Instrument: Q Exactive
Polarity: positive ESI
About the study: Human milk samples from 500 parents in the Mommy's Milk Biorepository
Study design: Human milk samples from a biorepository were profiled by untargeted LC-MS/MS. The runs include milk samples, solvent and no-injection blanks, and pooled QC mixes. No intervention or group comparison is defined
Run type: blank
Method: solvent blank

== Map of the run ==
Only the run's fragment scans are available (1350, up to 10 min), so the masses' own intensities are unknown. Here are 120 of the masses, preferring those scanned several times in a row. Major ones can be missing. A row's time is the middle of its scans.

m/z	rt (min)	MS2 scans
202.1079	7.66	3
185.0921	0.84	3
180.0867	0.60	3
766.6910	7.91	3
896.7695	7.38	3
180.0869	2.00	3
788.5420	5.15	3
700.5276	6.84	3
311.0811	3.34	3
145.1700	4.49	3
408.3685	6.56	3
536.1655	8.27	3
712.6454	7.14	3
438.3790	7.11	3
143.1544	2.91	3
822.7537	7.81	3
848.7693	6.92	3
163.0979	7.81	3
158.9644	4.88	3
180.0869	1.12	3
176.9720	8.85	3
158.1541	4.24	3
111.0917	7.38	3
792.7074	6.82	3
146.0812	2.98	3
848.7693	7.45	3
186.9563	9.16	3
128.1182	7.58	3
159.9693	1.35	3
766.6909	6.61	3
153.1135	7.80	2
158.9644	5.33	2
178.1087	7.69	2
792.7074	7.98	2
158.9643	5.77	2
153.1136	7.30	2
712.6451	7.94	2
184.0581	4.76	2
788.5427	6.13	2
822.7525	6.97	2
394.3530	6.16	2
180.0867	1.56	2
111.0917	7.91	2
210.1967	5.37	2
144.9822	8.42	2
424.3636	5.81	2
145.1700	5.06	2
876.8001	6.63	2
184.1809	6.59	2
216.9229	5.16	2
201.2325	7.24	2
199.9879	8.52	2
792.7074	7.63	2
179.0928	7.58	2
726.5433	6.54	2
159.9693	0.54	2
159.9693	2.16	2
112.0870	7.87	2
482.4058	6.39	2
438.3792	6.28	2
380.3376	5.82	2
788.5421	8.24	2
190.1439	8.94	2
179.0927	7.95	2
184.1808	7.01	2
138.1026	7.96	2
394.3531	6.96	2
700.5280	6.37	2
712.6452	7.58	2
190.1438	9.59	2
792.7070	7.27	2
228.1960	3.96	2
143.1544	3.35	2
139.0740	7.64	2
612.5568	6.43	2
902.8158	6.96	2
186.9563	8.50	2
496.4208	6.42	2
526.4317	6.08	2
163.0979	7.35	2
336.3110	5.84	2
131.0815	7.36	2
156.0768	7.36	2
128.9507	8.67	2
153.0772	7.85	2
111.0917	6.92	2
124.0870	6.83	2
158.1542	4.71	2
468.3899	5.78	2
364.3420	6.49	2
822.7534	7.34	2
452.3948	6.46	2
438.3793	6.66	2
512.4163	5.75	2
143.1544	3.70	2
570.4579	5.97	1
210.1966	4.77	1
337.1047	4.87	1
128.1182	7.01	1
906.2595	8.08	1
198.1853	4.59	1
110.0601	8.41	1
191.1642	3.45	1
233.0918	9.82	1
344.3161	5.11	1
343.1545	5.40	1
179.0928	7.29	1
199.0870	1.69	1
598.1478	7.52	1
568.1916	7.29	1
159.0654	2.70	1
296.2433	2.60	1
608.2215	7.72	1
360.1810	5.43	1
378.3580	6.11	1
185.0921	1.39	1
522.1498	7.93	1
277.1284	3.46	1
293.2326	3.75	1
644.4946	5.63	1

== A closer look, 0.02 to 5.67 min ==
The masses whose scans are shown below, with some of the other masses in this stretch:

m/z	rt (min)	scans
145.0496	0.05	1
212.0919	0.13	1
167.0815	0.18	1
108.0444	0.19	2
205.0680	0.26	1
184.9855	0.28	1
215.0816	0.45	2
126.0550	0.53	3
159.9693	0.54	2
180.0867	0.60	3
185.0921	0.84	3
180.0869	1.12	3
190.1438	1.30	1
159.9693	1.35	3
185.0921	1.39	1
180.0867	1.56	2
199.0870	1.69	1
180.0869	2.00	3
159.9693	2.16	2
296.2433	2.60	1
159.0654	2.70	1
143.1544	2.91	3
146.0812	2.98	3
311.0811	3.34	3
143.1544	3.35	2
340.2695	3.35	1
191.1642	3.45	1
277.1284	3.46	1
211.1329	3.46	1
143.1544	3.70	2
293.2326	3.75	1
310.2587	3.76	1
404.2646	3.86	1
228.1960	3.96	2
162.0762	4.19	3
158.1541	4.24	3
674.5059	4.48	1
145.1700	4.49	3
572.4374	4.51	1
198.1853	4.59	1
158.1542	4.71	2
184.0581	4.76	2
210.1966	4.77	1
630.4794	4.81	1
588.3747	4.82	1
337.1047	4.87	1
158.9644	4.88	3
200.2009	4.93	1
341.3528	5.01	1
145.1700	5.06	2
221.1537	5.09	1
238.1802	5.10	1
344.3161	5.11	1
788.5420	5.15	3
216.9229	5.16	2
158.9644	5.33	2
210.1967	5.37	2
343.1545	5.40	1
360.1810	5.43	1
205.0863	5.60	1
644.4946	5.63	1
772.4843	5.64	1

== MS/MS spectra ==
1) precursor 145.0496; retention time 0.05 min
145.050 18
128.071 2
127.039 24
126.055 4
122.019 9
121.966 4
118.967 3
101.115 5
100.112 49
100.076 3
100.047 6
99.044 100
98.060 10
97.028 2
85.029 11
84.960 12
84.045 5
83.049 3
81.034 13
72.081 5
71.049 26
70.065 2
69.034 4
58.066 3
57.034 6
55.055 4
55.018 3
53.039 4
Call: Composition C6H9O4+; not identified further. Confidence 1.00.

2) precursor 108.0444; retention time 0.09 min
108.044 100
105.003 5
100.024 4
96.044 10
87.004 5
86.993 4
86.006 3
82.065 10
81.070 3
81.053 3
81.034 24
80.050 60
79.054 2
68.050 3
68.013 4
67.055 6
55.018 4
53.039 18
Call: Composition C6H6NO+; not identified further. Confidence 0.99.
Structure candidates, most likely first:
3-amino-4-hydroxycyclohexa-2,5-dien-1-one, NC1=CC(=O)C=CC1O as [M+H-H2O]+ 18%
Pyridine-3-carbaldehyde, O=Cc1cccnc1 as [M+H]+ 5%
something else 77%

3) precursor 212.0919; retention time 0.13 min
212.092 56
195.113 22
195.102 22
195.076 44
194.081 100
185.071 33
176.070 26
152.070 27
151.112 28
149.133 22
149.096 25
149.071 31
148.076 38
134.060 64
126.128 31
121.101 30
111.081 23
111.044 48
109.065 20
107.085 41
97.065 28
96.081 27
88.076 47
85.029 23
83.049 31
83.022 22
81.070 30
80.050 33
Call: C10H14NO4+; most likely C10H13NO4 as [M+H]+. No structure assigned. Confidence 0.92.
Structure candidates for C10H13NO4 [M+H]+, most likely first:
4-[2-formyl-5-(hydroxymethyl)pyrrol-1-yl]butanoic acid, O=Cc1ccc(CO)n1CCCC(=O)O 7%
3-[4-(2-carboxyethyl)-1H-pyrrol-3-yl]propanoic acid, O=C(O)CCc1c[nH]cc1CCC(=O)O 5%
3,5-dihydroxy-5-pyridin-3-ylpentanoic acid, O=C(O)CC(O)CC(O)c1cccnc1 3%
something else 85%

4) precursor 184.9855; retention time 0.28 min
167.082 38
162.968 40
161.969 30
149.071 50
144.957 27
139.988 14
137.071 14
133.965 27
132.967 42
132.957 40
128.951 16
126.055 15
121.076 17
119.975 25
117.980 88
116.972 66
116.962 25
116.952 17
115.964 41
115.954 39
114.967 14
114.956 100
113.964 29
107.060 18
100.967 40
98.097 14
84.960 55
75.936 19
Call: Reads as inorganic or metal-containing ion. Confidence 0.65.

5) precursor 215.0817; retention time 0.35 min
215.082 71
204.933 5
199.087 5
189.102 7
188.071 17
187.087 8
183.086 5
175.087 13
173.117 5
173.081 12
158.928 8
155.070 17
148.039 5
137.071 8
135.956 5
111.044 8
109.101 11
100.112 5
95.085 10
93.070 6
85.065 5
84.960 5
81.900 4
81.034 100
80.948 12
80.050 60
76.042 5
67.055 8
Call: Composition C12H11N2O2+; not identified further. Confidence 0.98.

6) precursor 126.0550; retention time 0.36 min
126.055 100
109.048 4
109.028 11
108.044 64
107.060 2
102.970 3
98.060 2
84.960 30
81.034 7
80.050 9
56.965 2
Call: C6H8NO2+; most likely C6H7NO2 as [M+H]+. No structure assigned. Confidence 0.96. Class: Phenols.
Structure candidates for C6H7NO2 [M+H]+, most likely first:
4-aminobenzene-1,3-diol, Nc1ccc(O)cc1O 6%
4-Aminocatechol, Nc1ccc(O)c(O)c1 6%
3-aminobenzene-1,2-diol, Nc1cccc(O)c1O 6%
2-aminobenzene-1,3-diol, Nc1c(O)cccc1O 5%
aminohydroquinone, Nc1cc(O)ccc1O 4%
something else 73%

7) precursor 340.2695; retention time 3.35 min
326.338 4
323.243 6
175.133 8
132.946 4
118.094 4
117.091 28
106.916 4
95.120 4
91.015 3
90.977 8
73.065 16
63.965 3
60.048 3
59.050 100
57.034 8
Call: C16H38NO6+; most likely C16H34O6 as [M+NH4]+. No structure assigned. Confidence 0.98. Class: Organooxygen compounds.
Structure candidates for C16H34O6 [M+NH4]+, most likely first:
COCC(C)OCC(C)OCC(C)OCC(C)OCC(C)O 10%
COC(C)COC(C)COC(C)COC(C)COC(C)CO 10%
something else 80%

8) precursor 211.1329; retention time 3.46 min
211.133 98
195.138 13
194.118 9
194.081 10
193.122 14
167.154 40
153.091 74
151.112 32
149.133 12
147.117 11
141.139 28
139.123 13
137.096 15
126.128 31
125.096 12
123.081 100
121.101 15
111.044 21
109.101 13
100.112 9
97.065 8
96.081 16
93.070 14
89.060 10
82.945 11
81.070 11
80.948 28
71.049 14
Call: Composition C12H19O3+; not identified further. Confidence 0.99.
Structure candidates for C12H18O3 [M+H]+, most likely first:
2,2,4,6,6-pentamethyl-7,7a-dihydro-1,3-benzodioxol-5-one, CC1=C2OC(C)(C)OC2CC(C)(C)C1=O 4%
1-(2,2-dimethyl-1,3-dioxolan-4-yl)hept-2-yn-1-one, CCCCC#CC(=O)C1COC(C)(C)O1 4%
3-pentyl-4-propylfuran-2,5-dione, CCCCCC1=C(CCC)C(=O)OC1=O 4%
something else 88%

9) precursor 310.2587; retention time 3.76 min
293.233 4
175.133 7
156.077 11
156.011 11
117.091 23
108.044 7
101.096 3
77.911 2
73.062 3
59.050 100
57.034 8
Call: C15H36NO5+; most likely C15H32O5 as [M+NH4]+. No structure assigned. Confidence 0.99. Class: Organooxygen compounds.
Structure candidates for C15H32O5 [M+NH4]+, most likely first:
CC(O)COC(C)COC(C)COC(C)COC(C)C 26%
2-[2-[2-(2-propoxypropoxy)propoxy]propoxy]propan-1-ol, CCCOC(C)COC(C)COC(C)COC(C)CO (in silico) 8%
CCCOCC(C)OCC(C)OCC(C)OCC(C)O 7%
CC(C)OC(C)COC(C)COC(C)COC(C)CO 5%
something else 54%

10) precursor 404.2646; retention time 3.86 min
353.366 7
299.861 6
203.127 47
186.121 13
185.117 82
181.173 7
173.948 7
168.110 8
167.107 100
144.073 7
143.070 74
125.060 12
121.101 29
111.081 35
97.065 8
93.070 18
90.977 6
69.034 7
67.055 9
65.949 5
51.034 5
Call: Level 2: 2-[5-[2-[2-[5-(2-hydroxypropyl)oxolan-2-yl]propanoyloxy]propyl]oxolan-2-yl]propanoic acid | C20H34O7 | [M+NH4]+ | CC(O)CC1CCC(C(C)C(=O)OC(C)CC2CCC(C(C)C(=O)O)O2)O1. Compound class: Organic acids and derivatives / Carboxylic acids and derivatives.

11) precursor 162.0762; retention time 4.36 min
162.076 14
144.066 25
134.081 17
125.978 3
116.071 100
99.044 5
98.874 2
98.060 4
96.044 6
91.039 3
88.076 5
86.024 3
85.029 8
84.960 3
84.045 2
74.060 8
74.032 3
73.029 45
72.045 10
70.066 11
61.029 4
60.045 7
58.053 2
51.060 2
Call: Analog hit: 5-aminolevulinic acid | NCC(=O)CCC(=O)O | [M+H]+ | delta +30.0106 | +CH2O. So [M+H]+ of C6H11NO4. The formula is firmer than the structure.

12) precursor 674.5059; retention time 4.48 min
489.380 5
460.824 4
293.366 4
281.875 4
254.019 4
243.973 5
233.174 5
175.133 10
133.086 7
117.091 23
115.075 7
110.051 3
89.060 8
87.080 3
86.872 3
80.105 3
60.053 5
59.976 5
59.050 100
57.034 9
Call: Likely PPG (11), CC(O)COC(C)COC(C)COC(C)COC(C)COC(C)COC(C)COC(C)COC(C)COC(C)COC(C)CO (C33H68O12, [M+NH4]+). Confidence 0.85. Class: Organooxygen compounds.
Structure candidates for C33H68O12 [M+NH4]+, most likely first:
PPG (11), CC(O)COC(C)COC(C)COC(C)COC(C)COC(C)COC(C)COC(C)COC(C)COC(C)COC(C)CO 85%
something else 15%

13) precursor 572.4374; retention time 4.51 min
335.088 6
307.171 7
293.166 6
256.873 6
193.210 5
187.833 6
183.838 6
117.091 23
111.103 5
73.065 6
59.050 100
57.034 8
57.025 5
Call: C28H62NO10+; most likely C28H58O10 as [M+NH4]+. No structure assigned. Confidence 0.92. Class: Organooxygen compounds.
Structure candidates for C28H58O10 [M+NH4]+, most likely first:
COC(C)COC(C)COC(C)COC(C)COC(C)COC(C)COC(C)COC(C)COC(C)CO 30%
COCC(C)OCC(C)OCC(C)OCC(C)OCC(C)OCC(C)OCC(C)OCC(C)OCC(C)O 27%
something else 43%

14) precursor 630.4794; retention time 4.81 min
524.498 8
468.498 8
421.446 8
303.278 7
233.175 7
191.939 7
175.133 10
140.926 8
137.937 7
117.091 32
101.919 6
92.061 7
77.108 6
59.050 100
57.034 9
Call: C31H68NO11+; most likely C31H64O11 as [M+NH4]+. No structure assigned. Confidence 0.86. Class: Organooxygen compounds. This scan alone may not settle the call.
Structure candidates for C31H64O11 [M+NH4]+, most likely first:
COC(C)COC(C)COC(C)COC(C)COC(C)COC(C)COC(C)COC(C)COC(C)COC(C)CO 8%
COCC(C)OCC(C)OCC(C)OCC(C)OCC(C)OCC(C)OCC(C)OCC(C)OCC(C)OCC(C)O (in silico) 3%
something else 89%

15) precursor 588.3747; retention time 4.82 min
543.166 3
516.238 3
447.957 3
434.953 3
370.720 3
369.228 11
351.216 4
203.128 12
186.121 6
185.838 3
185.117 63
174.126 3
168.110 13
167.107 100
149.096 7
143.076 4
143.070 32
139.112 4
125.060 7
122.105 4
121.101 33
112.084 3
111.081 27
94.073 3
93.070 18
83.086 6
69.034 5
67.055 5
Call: C30H54NO10+; most likely C30H50O10 as [M+NH4]+. No structure assigned. Confidence 0.98. Class: Carboxylic acids and derivatives.
Structure candidates for C30H50O10 [M+NH4]+, most likely first:
CC(O)CC1CCC(C(C)C(=O)OC(C)CC2CCC(C(C)C(=O)OC(C)CC3CCC(C(C)C(=O)O)O3)O2)O1 (in silico) 22%
something else 78%

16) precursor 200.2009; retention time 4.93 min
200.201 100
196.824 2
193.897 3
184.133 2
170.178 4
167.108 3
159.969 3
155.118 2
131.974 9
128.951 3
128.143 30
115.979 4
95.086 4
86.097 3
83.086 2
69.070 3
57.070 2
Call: Composition C12H26NO+; not identified further. Confidence 0.98.

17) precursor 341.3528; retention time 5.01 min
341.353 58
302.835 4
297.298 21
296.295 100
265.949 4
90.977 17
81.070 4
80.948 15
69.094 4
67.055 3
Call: C21H45N2O+; most likely C21H44N2O as [M+H]+. No structure assigned. Confidence 0.91. Class: Fatty Acyls.
Structure candidates for C21H44N2O [M+H]+, most likely first:
N-[3-(dimethylamino)propyl]hexadecanamide, CCCCCCCCCCCCCCCC(=O)NCCCN(C)C 45%
N-[2-(dimethylamino)ethyl]heptadecanamide, CCCCCCCCCCCCCCCCC(=O)NCCN(C)C 8%
something else 47%

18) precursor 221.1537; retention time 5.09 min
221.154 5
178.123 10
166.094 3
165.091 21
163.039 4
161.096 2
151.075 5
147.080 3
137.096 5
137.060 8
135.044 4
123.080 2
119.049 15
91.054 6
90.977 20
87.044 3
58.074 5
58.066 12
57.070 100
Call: Mass differences fit C4H8 to 165.091. Likely 2,6-Di-tert-butyl-1,4-benzoquinone, CC(C)(C)C1=CC(=O)C=C(C(C)(C)C)C1=O (C14H20O2, [M+H]+). Confidence 0.83.
Structure candidates for C14H20O2 [M+H]+, most likely first:
2,6-Di-tert-butyl-1,4-benzoquinone, CC(C)(C)C1=CC(=O)C=C(C(C)(C)C)C1=O 83%
CC(C)(C)C1=CC(=O)C(C(C)(C)C)=CC1=O 7%
something else 10%

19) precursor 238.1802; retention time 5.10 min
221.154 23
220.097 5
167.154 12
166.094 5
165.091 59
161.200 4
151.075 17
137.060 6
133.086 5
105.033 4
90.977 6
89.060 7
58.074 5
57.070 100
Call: Appears at about the same time as scan 18, and the two masses fit one molecule, C14H20O2, as [M+H]+ there and [M+NH4]+ here. That would make the ion C14H24NO2+.

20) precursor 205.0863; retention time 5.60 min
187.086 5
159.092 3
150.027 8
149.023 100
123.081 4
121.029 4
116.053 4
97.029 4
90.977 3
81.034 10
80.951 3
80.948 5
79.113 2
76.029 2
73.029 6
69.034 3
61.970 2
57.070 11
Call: Mass differences fit C4H8 to 149.023. C12H13O3+; most likely C12H12O3 as [M+H]+. No structure assigned. Confidence 0.76.

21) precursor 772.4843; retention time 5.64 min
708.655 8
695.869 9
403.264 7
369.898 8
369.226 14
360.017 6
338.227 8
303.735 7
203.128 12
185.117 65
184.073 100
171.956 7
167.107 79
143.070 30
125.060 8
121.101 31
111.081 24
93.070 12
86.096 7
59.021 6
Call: Small ions: 143.070 C7H11O3+, 125.060 C7H9O2+, 121.101 C9H13+, 111.081 C7H11O+, 93.070 C7H9+. No confident formula. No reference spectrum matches.

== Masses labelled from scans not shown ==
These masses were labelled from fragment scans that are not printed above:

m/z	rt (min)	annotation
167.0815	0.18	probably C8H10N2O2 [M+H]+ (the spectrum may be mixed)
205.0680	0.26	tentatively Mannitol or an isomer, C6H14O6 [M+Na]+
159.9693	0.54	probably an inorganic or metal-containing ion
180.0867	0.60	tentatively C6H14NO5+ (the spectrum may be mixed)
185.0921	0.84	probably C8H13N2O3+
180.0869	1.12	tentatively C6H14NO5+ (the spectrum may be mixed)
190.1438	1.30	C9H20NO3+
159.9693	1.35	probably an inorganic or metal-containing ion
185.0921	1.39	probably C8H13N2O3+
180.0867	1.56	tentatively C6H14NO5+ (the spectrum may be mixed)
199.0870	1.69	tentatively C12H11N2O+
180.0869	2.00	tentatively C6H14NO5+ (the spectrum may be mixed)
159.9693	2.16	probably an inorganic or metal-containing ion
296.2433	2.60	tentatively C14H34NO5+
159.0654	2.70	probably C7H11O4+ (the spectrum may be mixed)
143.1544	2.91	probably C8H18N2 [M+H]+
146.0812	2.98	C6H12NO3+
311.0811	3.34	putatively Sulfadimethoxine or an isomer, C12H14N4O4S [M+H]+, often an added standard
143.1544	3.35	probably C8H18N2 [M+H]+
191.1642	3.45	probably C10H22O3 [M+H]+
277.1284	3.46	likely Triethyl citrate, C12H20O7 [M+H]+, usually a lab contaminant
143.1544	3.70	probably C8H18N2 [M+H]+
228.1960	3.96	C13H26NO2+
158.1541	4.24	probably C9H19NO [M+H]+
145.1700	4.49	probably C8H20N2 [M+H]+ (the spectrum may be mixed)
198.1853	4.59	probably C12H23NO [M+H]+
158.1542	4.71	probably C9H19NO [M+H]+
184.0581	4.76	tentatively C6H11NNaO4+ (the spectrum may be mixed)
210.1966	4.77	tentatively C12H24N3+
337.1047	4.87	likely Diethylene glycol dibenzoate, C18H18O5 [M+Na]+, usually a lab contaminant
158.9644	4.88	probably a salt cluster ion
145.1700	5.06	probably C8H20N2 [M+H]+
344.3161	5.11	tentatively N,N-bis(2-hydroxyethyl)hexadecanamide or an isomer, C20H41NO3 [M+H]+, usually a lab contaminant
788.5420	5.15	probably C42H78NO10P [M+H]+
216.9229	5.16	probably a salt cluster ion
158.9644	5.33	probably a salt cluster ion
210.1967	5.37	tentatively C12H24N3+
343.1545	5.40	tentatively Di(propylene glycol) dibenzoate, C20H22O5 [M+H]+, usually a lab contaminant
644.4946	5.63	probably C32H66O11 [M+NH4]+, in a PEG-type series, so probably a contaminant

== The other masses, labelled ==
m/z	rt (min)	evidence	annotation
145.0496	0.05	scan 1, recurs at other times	C6H9O4+ (perhaps background, or a peak's tail)
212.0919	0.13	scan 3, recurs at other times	probably C10H13NO4 [M+H]+ (perhaps background, or a peak's tail)
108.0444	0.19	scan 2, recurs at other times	C6H6NO+ (perhaps background, or a peak's tail)
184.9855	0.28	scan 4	probably an inorganic or metal-containing ion
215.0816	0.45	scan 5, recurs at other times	C12H11N2O2+ (perhaps background, or a peak's tail)
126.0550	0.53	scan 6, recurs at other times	probably C6H7NO2 [M+H]+ (perhaps background, or a peak's tail)
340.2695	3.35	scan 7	probably C16H34O6 [M+NH4]+
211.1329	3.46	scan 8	C12H19O3+
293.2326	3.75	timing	probably [M+H]+ of the molecule that gives 310.2587 (C15H32O5)
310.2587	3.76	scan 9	probably C15H32O5 [M+NH4]+
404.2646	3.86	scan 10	putatively 2-[5-[2-[2-[5-(2-hydroxypropyl)oxolan-2-yl]propanoyloxy]propyl]oxolan-2-yl]propanoic acid, C20H34O7 [M+NH4]+
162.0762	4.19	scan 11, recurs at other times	probably C6H11NO4 [M+H]+ (perhaps background, or a peak's tail)
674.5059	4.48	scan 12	likely PPG (11), C33H68O12 [M+NH4]+, usually a lab contaminant
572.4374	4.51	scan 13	probably C28H58O10 [M+NH4]+
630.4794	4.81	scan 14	probably C31H64O11 [M+NH4]+
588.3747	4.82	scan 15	probably C30H50O10 [M+NH4]+
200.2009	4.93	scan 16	C12H26NO+
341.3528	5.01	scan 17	probably C21H44N2O [M+H]+
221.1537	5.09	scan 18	likely 2,6-Di-tert-butyl-1,4-benzoquinone, C14H20O2 [M+H]+, usually a lab contaminant
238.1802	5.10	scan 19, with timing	probably [M+NH4]+ of the molecule that gives 221.1537 (likely 2,6-Di-tert-butyl-1,4-benzoquinone), usually a lab contaminant
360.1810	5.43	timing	probably [M+NH4]+ of the molecule that gives 343.1545 (tentatively Di(propylene glycol) dibenzoate), usually a lab contaminant
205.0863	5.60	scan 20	probably C12H12O3 [M+H]+
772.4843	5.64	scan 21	unassigned

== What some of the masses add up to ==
- At 3.76 min, 2 masses probably come from one molecule, C15H32O5: 310.2587 [M+NH4]+ and 293.2326 [M+H]+.
- At 5.09 min, 2 masses probably come from one molecule, likely 2,6-Di-tert-butyl-1,4-benzoquinone (C14H20O2), usually a lab contaminant: 221.1537 [M+H]+ and 238.1802 [M+NH4]+.
- At 5.40 min, 2 masses probably come from one molecule, tentatively Di(propylene glycol) dibenzoate (C20H22O5), usually a lab contaminant: 343.1545 [M+H]+ and 360.1810 [M+NH4]+.